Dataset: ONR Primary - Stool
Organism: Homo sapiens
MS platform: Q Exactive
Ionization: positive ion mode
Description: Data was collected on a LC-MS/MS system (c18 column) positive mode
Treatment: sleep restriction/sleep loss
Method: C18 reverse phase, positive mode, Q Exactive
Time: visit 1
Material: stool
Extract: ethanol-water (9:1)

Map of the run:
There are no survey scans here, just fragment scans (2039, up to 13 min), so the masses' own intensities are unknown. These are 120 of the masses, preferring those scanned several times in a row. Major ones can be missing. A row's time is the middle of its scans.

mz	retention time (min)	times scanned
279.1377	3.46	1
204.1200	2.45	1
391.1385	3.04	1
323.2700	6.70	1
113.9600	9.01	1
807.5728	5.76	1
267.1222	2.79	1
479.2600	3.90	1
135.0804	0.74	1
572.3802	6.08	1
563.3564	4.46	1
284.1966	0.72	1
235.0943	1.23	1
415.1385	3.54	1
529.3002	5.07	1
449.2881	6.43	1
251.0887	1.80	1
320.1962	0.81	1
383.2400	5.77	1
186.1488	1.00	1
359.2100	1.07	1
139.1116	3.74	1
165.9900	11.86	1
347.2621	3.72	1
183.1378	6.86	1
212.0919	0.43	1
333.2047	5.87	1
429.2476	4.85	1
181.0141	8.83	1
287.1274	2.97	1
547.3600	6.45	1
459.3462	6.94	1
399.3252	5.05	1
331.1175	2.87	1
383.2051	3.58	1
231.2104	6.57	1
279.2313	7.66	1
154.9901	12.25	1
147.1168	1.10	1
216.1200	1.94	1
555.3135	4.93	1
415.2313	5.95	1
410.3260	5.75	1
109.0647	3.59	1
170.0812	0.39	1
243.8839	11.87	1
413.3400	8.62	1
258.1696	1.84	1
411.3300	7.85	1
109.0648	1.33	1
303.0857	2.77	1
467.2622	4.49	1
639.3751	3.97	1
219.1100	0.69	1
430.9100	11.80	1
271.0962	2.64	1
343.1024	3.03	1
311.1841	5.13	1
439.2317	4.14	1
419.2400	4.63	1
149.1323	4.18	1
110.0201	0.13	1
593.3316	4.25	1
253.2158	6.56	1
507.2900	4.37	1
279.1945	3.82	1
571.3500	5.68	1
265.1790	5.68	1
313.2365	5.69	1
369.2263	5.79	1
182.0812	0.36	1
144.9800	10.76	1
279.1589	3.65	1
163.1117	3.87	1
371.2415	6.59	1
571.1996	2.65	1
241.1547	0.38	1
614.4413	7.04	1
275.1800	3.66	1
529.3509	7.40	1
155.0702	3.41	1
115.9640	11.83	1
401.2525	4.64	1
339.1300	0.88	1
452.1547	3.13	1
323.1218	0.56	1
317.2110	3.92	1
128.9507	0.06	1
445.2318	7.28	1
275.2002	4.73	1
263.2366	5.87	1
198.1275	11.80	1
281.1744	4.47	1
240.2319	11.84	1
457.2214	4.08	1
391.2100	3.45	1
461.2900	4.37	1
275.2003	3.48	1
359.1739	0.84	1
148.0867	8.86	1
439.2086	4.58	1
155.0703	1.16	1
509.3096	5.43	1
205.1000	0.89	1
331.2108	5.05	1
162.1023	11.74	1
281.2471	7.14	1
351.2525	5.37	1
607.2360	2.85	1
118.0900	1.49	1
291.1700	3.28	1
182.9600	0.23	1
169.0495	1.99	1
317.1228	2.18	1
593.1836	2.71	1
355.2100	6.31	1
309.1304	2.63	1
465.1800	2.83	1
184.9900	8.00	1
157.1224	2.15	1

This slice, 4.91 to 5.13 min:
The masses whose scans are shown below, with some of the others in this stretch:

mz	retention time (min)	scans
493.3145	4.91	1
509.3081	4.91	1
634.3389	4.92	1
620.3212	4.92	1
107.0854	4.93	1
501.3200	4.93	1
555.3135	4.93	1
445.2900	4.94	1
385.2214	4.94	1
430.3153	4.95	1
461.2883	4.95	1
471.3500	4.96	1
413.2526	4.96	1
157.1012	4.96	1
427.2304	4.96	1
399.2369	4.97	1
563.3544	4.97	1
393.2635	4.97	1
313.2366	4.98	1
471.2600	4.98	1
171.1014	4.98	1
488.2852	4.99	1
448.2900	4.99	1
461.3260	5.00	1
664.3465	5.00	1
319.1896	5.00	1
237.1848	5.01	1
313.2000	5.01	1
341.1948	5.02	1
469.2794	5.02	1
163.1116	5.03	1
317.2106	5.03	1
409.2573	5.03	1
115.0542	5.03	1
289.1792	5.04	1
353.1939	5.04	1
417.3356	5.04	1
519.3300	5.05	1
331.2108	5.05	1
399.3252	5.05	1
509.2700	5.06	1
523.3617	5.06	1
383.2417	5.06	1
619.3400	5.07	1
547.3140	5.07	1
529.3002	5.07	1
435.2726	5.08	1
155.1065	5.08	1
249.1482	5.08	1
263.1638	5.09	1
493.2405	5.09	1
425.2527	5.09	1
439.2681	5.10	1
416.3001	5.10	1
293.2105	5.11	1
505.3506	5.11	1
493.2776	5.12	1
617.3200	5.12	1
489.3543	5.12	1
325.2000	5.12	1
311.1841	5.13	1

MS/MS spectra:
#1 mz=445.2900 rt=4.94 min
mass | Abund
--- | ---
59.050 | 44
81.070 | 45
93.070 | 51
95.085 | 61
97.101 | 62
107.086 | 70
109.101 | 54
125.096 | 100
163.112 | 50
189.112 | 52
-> Small ions: 163.112 C11H15O+, 109.101 C8H13+, 107.086 C8H11+, 97.101 C7H13+, 95.085 C7H11+, 93.070 C7H9+, 81.070 C6H9+, 59.050 C3H7O+. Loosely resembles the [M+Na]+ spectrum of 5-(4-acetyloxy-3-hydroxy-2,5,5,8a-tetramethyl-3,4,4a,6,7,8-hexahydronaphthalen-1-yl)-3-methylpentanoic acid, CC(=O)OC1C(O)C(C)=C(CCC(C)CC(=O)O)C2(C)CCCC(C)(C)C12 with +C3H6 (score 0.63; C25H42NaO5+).

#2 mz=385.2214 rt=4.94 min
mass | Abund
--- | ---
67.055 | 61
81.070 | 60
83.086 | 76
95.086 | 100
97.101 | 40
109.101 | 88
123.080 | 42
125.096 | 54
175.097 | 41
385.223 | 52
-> Tentative composition C20H33O7+. Another ion of the same compound would help confirm this.
Annotated peaks:
67.055 C5H7+
81.070 C6H9+
83.086 C6H11+
95.086 C7H11+
97.101 C7H13+
109.101 C8H13+
175.097 C8H15O4+
385.223 C20H33O7+ precursor

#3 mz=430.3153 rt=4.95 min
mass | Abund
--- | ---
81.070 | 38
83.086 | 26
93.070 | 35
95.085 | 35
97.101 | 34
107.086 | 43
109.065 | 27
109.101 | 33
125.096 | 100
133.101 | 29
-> Ion C23H44NO6+, likely [M+NH4]+ of C23H40O6; structure open.
Annotated peaks:
81.070 C6H9+
83.086 C6H11+
93.070 C7H9+
95.085 C7H11+
97.101 C7H13+
107.086 C8H11+
109.065 C7H9O+
109.101 C8H13+

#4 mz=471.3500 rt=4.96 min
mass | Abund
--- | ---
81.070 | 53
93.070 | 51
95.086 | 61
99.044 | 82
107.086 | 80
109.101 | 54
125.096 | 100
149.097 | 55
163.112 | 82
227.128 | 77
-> Small ions: 163.112 C11H15O+, 109.101 C8H13+, 107.086 C8H11+, 99.044 C5H7O2+, 95.086 C7H11+, 93.070 C7H9+, 81.070 C6H9+. Ranked ion formulas (unconfirmed): C27H51O4S+ 0.45.

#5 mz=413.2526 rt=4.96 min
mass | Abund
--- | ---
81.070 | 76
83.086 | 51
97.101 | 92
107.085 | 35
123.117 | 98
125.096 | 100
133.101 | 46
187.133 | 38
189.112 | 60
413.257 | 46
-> Tentative composition C22H37O7+.
Annotated peaks:
81.070 C6H9+
83.086 C6H11+
97.101 C7H13+
107.085 C8H11+
123.117 C9H15+
187.133 C10H19O3+
189.112 C9H17O4+
413.257 C22H37O7+ precursor

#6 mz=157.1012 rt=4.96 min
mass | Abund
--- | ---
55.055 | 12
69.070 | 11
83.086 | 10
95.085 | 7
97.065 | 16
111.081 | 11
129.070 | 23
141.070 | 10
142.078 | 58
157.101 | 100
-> Ion formula C12H13+; adduct and structure open.
Annotated peaks:
55.055 C4H7+ (loss of C8H6)
69.070 C5H9+ (loss of C7H4)
129.070 C10H9+ (loss of C2H4)
141.070 C11H9+ (loss of CH4)
142.078 C11H10+•
157.101 C12H13+ precursor

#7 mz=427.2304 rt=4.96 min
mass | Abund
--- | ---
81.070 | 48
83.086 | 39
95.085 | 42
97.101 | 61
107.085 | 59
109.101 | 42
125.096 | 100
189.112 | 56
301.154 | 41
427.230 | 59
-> Small ions: 109.101 C8H13+, 107.085 C8H11+, 97.101 C7H13+, 95.085 C7H11+, 83.086 C6H11+, 81.070 C6H9+. Ranked ion formulas (unconfirmed): C22H35O8+ 0.15; C20H36NaO8+ 0.13.

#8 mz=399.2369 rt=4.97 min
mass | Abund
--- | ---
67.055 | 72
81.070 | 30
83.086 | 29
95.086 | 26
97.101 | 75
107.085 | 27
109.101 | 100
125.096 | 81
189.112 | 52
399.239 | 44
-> Tentative composition C21H35O7+. A better scan would help confirm this.
Annotated peaks:
67.055 C5H7+
81.070 C6H9+
83.086 C6H11+
95.086 C7H11+
97.101 C7H13+
107.085 C8H11+
109.101 C8H13+
189.112 C9H17O4+
399.239 C21H35O7+ precursor

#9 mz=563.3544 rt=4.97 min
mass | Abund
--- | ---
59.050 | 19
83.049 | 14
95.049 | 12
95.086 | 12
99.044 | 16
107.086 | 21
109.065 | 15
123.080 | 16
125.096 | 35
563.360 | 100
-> Tentative composition C32H51O8+. A better scan would help confirm this.
Annotated peaks:
59.050 C3H7O+
83.049 C5H7O+
95.049 C6H7O+
95.086 C7H11+
99.044 C5H7O2+
107.086 C8H11+
109.065 C7H9O+
563.360 C32H51O8+ precursor

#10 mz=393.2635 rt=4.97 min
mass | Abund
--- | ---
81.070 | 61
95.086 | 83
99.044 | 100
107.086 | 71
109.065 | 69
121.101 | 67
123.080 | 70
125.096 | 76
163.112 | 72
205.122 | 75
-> Ion formula C23H37O5+; adduct and structure open. A better scan would help confirm this.
Annotated peaks:
81.070 C6H9+
95.086 C7H11+
99.044 C5H7O2+
107.086 C8H11+
109.065 C7H9O+
163.112 C11H15O+
205.122 C13H17O2+ (loss of C10H20O3)

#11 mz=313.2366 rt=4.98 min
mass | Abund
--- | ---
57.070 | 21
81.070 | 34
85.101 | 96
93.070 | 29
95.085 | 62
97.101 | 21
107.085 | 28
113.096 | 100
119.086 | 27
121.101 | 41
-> Ion formula C18H33O4+; adduct and structure open.
Annotated peaks:
57.070 C4H9+
81.070 C6H9+
85.101 C6H13+
93.070 C7H9+
95.085 C7H11+
97.101 C7H13+
107.085 C8H11+
113.096 C7H13O+
119.086 C9H11+

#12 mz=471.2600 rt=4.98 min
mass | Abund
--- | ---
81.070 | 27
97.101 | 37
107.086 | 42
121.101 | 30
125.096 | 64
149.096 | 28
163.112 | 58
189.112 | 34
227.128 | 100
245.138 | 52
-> Ion C24H39O9+, likely [M+H]+ of C24H38O9; structure open.
Annotated peaks:
81.070 C6H9+
97.101 C7H13+
107.086 C8H11+
163.112 C11H15O+
189.112 C9H17O4+
227.128 C12H19O4+
245.138 C12H21O5+

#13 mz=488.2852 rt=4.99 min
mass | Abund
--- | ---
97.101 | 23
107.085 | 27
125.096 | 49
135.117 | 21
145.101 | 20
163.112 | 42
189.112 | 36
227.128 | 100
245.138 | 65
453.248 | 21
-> Comes out with scan 12, and the two masses fit one molecule, C24H38O9, as [M+H]+ there and [M+NH4]+ here. The ion is then C24H42NO9+.
Annotated peaks:
97.101 C7H13+
107.085 C8H11+
135.117 C10H15+
145.101 C11H13+
163.112 C11H15O+
189.112 C9H17O4+
227.128 C12H19O4+
245.138 C12H21O5+
453.248 C24H37O8+ (loss of H2O + NH3)

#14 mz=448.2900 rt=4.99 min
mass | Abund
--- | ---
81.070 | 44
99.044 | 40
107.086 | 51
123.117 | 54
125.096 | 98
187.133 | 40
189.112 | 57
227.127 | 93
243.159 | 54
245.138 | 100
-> Tentative composition C22H42NO8+.
Annotated peaks:
81.070 C6H9+
99.044 C5H7O2+
107.086 C8H11+
123.117 C9H15+
187.133 C10H19O3+
189.112 C9H17O4+
227.127 C12H19O4+
243.159 C13H23O4+
245.138 C12H21O5+

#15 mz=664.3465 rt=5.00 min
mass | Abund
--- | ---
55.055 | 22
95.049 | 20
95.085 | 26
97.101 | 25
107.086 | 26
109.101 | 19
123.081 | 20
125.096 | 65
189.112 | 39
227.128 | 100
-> Small ions: 109.101 C8H13+, 107.086 C8H11+, 97.101 C7H13+, 95.085 C7H11+, 95.049 C6H7O+, 55.055 C4H7+. Ranked ion formulas (unconfirmed): C38H50NO9+ 0.33.

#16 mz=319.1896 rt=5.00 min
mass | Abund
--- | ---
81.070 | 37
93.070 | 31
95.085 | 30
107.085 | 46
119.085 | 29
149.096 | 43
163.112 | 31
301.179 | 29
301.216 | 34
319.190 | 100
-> Ion formula C19H27O4+; adduct and structure open.
Annotated peaks:
81.070 C6H9+
93.070 C7H9+
95.085 C7H11+
107.085 C8H11+
119.085 C9H11+
163.112 C11H15O+ (loss of C8H12O3)
301.179 C19H25O3+ (loss of H2O)
319.190 C19H27O4+ precursor

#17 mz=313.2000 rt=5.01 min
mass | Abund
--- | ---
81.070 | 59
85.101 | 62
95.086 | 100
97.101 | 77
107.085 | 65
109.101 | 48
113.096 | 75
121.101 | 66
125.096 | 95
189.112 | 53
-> Ion formula C17H29O5+; adduct and structure open. Another ion of the same compound would help confirm this.
Annotated peaks:
81.070 C6H9+
85.101 C6H13+
95.086 C7H11+
97.101 C7H13+
107.085 C8H11+
109.101 C8H13+
113.096 C7H13O+
189.112 C9H17O4+ (loss of C8H12O)

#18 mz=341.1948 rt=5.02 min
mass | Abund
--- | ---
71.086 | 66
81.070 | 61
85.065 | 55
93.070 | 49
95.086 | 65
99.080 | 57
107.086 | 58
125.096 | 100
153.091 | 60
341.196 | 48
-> Ranked ion formulas (unconfirmed): C18H29O6+ 0.82. Assuming C18H29O6+: fragment formulas: 153.091 C9H13O2+, 107.086 C8H11+, 99.080 C6H11O+, 95.086 C7H11+, 93.070 C7H9+, 85.065 C5H9O+, 81.070 C6H9+, 71.086 C5H11+. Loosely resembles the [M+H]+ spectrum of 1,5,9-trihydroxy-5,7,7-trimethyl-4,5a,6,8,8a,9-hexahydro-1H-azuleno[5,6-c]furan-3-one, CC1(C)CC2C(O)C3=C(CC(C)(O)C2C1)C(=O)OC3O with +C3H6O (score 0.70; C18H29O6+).

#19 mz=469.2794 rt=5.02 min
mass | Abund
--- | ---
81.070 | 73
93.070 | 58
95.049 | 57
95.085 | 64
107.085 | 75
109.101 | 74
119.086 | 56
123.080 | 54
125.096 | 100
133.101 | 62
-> Tentative composition C25H41O8+.
Annotated peaks:
81.070 C6H9+
93.070 C7H9+
95.049 C6H7O+
95.085 C7H11+
107.085 C8H11+
109.101 C8H13+
119.086 C9H11+

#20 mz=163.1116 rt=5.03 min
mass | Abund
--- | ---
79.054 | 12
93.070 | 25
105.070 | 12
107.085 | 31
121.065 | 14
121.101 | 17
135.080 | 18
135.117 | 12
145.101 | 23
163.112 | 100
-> Ion formula C11H15O+; adduct and structure open.
Annotated peaks:
79.054 C6H7+ (loss of C5H8O)
93.070 C7H9+ (loss of C4H6O)
105.070 C8H9+ (loss of C3H6O)
107.085 C8H11+ (loss of C3H4O)
121.065 C8H9O+ (loss of C3H6)
135.117 C10H15+ (loss of CO)
145.101 C11H13+ (loss of H2O)
163.112 C11H15O+ precursor

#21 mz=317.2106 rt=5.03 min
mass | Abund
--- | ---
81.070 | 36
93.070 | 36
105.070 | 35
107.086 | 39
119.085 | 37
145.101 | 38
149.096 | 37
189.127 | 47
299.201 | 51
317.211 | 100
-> Ion formula C20H29O3+; adduct and structure open.
Annotated peaks:
81.070 C6H9+
93.070 C7H9+
105.070 C8H9+
107.086 C8H11+
119.085 C9H11+ (loss of C11H18O3)
145.101 C11H13+ (loss of C9H16O3)
189.127 C13H17O+ (loss of C7H12O2)
299.201 C20H27O2+ (loss of H2O)
317.211 C20H29O3+ precursor

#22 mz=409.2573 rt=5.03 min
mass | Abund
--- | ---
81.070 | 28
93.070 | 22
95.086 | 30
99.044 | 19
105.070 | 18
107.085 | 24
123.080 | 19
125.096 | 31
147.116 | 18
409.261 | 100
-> Tentative composition C23H37O6+. Another ion of the same compound would help confirm this.
Annotated peaks:
81.070 C6H9+
93.070 C7H9+
95.086 C7H11+
99.044 C5H7O2+
105.070 C8H9+
107.085 C8H11+
147.116 C11H15+
409.261 C23H37O6+ precursor

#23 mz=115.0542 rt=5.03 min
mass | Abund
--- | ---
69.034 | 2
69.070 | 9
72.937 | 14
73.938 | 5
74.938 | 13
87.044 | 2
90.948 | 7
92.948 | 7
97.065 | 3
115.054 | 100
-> No confident match or formula.

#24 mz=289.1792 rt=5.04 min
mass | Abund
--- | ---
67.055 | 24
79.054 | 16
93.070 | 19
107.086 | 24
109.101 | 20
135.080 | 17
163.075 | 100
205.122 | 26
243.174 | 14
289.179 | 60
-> Ion formula C18H25O3+; adduct and structure open.
Annotated peaks:
67.055 C5H7+
79.054 C6H7+
93.070 C7H9+ (loss of C11H16O3)
107.086 C8H11+ (loss of C10H14O3)
109.101 C8H13+ (loss of C10H12O3)
163.075 C10H11O2+ (loss of C8H14O)
205.122 C13H17O2+ (loss of C5H8O)
243.174 C17H23O+ (loss of CH2O2)
289.179 C18H25O3+ precursor

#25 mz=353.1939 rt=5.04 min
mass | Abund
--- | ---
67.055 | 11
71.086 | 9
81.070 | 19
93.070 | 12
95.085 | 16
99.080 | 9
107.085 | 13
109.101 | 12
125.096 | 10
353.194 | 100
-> Tentative composition C17H30NaO6+. Another ion of the same compound would help confirm this.
Annotated peaks:
67.055 C5H7+
71.086 C5H11+
81.070 C6H9+
93.070 C7H9+
95.085 C7H11+
99.080 C6H11O+
107.085 C8H11+
109.101 C8H13+
353.194 C17H30NaO6+ precursor

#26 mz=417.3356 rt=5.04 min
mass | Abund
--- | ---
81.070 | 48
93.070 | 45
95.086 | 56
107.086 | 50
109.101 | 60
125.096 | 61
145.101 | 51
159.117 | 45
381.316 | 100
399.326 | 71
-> Tentatively Secalciferol, C=C1CCC(O)CC1=CC=C1CCCC2(C)C1CCC2C(C)CCC(O)C(C)(C)O or a related isomer (C27H44O3, [M+H]+).
Chance of each structure for C27H44O3 [M+H]+:
Secalciferol, C=C1CCC(O)CC1=CC=C1CCCC2(C)C1CCC2C(C)CCC(O)C(C)(C)O 0.40
C=C1CCC(O)CC1=CC=C1CCCC2(C)C1CCC2C(C)CCCC(C)(O)CO 0.08
Calcitriol, C=C1C(=CC=C2CCCC3(C)C2CCC3C(C)CCCC(C)(C)O)CC(O)CC1O 0.08
20S,25-dihydroxycholecalciferol, C=C1CCC(O)CC1=CC=C1CCCC2(C)C1CCC2C(C)(O)CCCC(C)(C)O 0.06
20S,24S-dihydroxycholecalciferol, C=C1CCC(O)CC1=CC=C1CCCC2(C)C1CCC2C(C)(O)CCC(O)C(C)C 0.05
something else 0.33
Annotated peaks:
81.070 C6H9+
93.070 C7H9+
95.086 C7H11+
107.086 C8H11+
109.101 C8H13+
145.101 C11H13+
159.117 C12H15+
381.316 C27H41O+ (loss of 2 H2O)
399.326 C27H43O2+ (loss of H2O)

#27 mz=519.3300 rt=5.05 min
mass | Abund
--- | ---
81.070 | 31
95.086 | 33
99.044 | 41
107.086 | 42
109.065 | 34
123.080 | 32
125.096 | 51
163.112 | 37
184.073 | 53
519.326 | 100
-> Small ions: 163.112 C11H15O+, 109.065 C7H9O+, 107.086 C8H11+, 99.044 C5H7O2+, 95.086 C7H11+, 81.070 C6H9+.

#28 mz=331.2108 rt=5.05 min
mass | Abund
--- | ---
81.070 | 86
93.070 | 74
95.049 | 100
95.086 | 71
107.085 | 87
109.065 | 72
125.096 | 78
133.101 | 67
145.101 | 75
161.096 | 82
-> Tentative composition C17H31O6+.
Annotated peaks:
81.070 C6H9+
93.070 C7H9+
95.049 C6H7O+
95.086 C7H11+
107.085 C8H11+
109.065 C7H9O+
145.101 C11H13+
161.096 C11H13O+

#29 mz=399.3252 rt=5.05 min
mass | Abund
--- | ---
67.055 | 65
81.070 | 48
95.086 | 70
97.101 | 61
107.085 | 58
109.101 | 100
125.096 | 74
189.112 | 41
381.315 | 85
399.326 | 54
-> Appears at about the same time as scan 26, and the two masses fit one molecule, C27H44O3, as [M+H]+ there and [M+H-H2O]+ here. So this ion is probably C27H43O2+.
Annotated peaks:
67.055 C5H7+
81.070 C6H9+
95.086 C7H11+
97.101 C7H13+
107.085 C8H11+
109.101 C8H13+
381.315 C27H41O+ (loss of H2O)
399.326 C27H43O2+ precursor

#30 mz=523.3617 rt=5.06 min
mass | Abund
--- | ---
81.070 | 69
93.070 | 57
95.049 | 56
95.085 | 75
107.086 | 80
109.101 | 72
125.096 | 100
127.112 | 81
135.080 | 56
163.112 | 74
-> Tentative composition C30H51O7+.
Annotated peaks:
81.070 C6H9+
93.070 C7H9+
95.049 C6H7O+
95.085 C7H11+
107.086 C8H11+
109.101 C8H13+
127.112 C8H15O+
163.112 C11H15O+

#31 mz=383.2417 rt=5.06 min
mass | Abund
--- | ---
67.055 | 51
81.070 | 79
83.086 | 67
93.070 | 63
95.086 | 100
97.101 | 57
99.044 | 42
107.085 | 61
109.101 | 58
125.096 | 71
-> Ranked ion formulas (unconfirmed): C21H35O6+ 0.82. Assuming C21H35O6+: fragments: 109.101 C8H13+, 107.085 C8H11+, 99.044 C5H7O2+, 97.101 C7H13+, 95.086 C7H11+, 93.070 C7H9+, 83.086 C6H11+, 81.070 C6H9+, 67.055 C5H7+.

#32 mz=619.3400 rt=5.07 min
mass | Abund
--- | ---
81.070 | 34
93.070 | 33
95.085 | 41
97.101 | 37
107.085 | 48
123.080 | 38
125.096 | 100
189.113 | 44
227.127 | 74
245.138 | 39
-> Small ions: 107.085 C8H11+, 97.101 C7H13+, 95.085 C7H11+, 93.070 C7H9+, 81.070 C6H9+. Ranked ion formulas (unconfirmed): C41H47O5+ 0.29.

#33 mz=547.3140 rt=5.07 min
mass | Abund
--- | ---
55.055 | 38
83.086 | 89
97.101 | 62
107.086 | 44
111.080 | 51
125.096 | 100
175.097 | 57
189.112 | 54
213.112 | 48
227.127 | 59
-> Tentative composition C27H47O11+.
Annotated peaks:
55.055 C4H7+
83.086 C6H11+
97.101 C7H13+
107.086 C8H11+
111.080 C7H11O+
175.097 C8H15O4+
189.112 C9H17O4+
213.112 C11H17O4+
227.127 C12H19O4+

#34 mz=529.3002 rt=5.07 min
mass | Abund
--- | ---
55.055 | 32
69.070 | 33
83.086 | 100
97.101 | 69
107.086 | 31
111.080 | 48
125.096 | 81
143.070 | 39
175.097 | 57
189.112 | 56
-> Tentative composition C27H45O10+. Another ion of the same compound would help confirm this.
Annotated peaks:
55.055 C4H7+
69.070 C5H9+
83.086 C6H11+
97.101 C7H13+
107.086 C8H11+
111.080 C7H11O+
143.070 C7H11O3+
175.097 C8H15O4+
189.112 C9H17O4+

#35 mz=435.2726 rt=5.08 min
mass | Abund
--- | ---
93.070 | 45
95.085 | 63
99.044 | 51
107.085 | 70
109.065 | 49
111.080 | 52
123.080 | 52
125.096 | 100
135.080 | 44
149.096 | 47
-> Ranked ion formulas (unconfirmed): C25H39O6+ 0.88. Assuming C25H39O6+: assigned product ions: 111.080 C7H11O+, 109.065 C7H9O+, 107.085 C8H11+, 99.044 C5H7O2+, 95.085 C7H11+, 93.070 C7H9+. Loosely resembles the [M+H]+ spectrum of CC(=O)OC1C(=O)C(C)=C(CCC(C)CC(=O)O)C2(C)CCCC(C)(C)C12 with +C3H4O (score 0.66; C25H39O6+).

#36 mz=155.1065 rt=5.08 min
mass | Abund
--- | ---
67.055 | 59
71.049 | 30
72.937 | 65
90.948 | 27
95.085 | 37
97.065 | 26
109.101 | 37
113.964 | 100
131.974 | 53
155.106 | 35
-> Ion C9H15O2+, likely [M+H]+ of C9H14O2; structure open.
Annotated peaks:
67.055 C5H7+ (loss of C4H8O2)
71.049 C4H7O+ (loss of C5H8O)
95.085 C7H11+ (loss of C2H4O2)
97.065 C6H9O+ (loss of C3H6O)
109.101 C8H13+ (loss of CH2O2)
155.106 C9H15O2+ precursor

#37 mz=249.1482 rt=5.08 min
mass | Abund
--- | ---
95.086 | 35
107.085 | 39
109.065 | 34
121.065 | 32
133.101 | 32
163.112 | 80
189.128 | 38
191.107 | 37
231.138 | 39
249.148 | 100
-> Ion formula C15H21O3+; adduct and structure open.
Annotated peaks:
95.086 C7H11+ (loss of C8H10O3)
107.085 C8H11+ (loss of C7H10O3)
109.065 C7H9O+ (loss of C8H12O2)
121.065 C8H9O+ (loss of C7H12O2)
163.112 C11H15O+ (loss of C4H6O2)
189.128 C13H17O+ (loss of C2H4O2)
191.107 C12H15O2+ (loss of C3H6O)
231.138 C15H19O2+ (loss of H2O)
249.148 C15H21O3+ precursor

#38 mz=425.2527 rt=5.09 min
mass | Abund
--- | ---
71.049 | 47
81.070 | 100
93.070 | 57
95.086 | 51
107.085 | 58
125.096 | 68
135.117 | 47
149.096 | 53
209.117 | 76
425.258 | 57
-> Ranked ion formulas (unconfirmed): C23H37O7+ 0.84. Assuming C23H37O7+: peaks explained: 209.117 C12H17O3+, 135.117 C10H15+, 107.085 C8H11+, 95.086 C7H11+, 93.070 C7H9+, 81.070 C6H9+, 71.049 C4H7O+.

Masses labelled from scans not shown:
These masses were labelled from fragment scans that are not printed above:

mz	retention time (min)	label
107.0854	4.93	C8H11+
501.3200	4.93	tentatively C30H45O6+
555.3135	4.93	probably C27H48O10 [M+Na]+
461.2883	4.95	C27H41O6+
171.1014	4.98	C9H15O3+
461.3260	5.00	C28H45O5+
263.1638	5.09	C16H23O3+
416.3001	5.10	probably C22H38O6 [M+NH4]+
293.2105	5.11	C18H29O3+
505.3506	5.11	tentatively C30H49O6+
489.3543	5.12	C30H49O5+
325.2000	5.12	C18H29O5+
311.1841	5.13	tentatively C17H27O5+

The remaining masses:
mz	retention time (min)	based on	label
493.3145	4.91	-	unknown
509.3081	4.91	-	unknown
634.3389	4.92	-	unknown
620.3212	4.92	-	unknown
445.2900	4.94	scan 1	unknown
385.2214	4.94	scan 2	tentatively C20H33O7+
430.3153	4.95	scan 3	probably C23H40O6 [M+NH4]+
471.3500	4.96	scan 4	unknown
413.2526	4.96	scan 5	tentatively C22H37O7+
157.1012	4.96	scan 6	C12H13+
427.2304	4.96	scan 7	unknown
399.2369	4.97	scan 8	tentatively C21H35O7+
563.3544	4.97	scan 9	tentatively C32H51O8+
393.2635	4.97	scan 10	probably C23H37O5+
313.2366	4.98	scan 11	C18H33O4+
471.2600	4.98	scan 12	probably C24H38O9 [M+H]+
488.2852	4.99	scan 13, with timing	probably [M+NH4]+ of the molecule that gives 471.2600 (C24H38O9)
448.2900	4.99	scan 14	tentatively C22H42NO8+
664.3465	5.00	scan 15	unknown
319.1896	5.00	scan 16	C19H27O4+
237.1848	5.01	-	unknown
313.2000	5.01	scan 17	probably C17H29O5+
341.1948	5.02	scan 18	unknown
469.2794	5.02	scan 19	tentatively C25H41O8+
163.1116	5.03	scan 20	C11H15O+
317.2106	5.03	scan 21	C20H29O3+
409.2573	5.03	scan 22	tentatively C23H37O6+
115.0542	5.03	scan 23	unknown
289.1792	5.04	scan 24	C18H25O3+
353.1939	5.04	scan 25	tentatively C17H30NaO6+
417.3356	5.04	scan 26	tentatively Secalciferol or an isomer, C27H44O3 [M+H]+
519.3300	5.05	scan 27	unknown
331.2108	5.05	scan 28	tentatively C17H31O6+
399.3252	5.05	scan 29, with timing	probably [M+H-H2O]+ of the molecule that gives 417.3356 (tentatively Secalciferol or an isomer)
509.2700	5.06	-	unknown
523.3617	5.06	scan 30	tentatively C30H51O7+
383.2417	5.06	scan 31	unknown
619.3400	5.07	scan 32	unknown
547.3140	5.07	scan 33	tentatively C27H47O11+
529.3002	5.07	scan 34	tentatively C27H45O10+
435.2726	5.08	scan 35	unknown
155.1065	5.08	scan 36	probably C9H14O2 [M+H]+
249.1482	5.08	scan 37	C15H21O3+
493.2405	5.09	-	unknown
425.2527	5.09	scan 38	unknown
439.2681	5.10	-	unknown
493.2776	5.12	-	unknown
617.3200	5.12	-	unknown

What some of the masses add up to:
- At 4.98 min, 2 masses probably come from one molecule, C24H38O9: 471.2600 [M+H]+ and 488.2852 [M+NH4]+.
- At 5.04 min, 2 masses probably come from one molecule, tentatively Secalciferol or an isomer (C27H44O3): 417.3356 [M+H]+ and 399.3252 [M+H-H2O]+.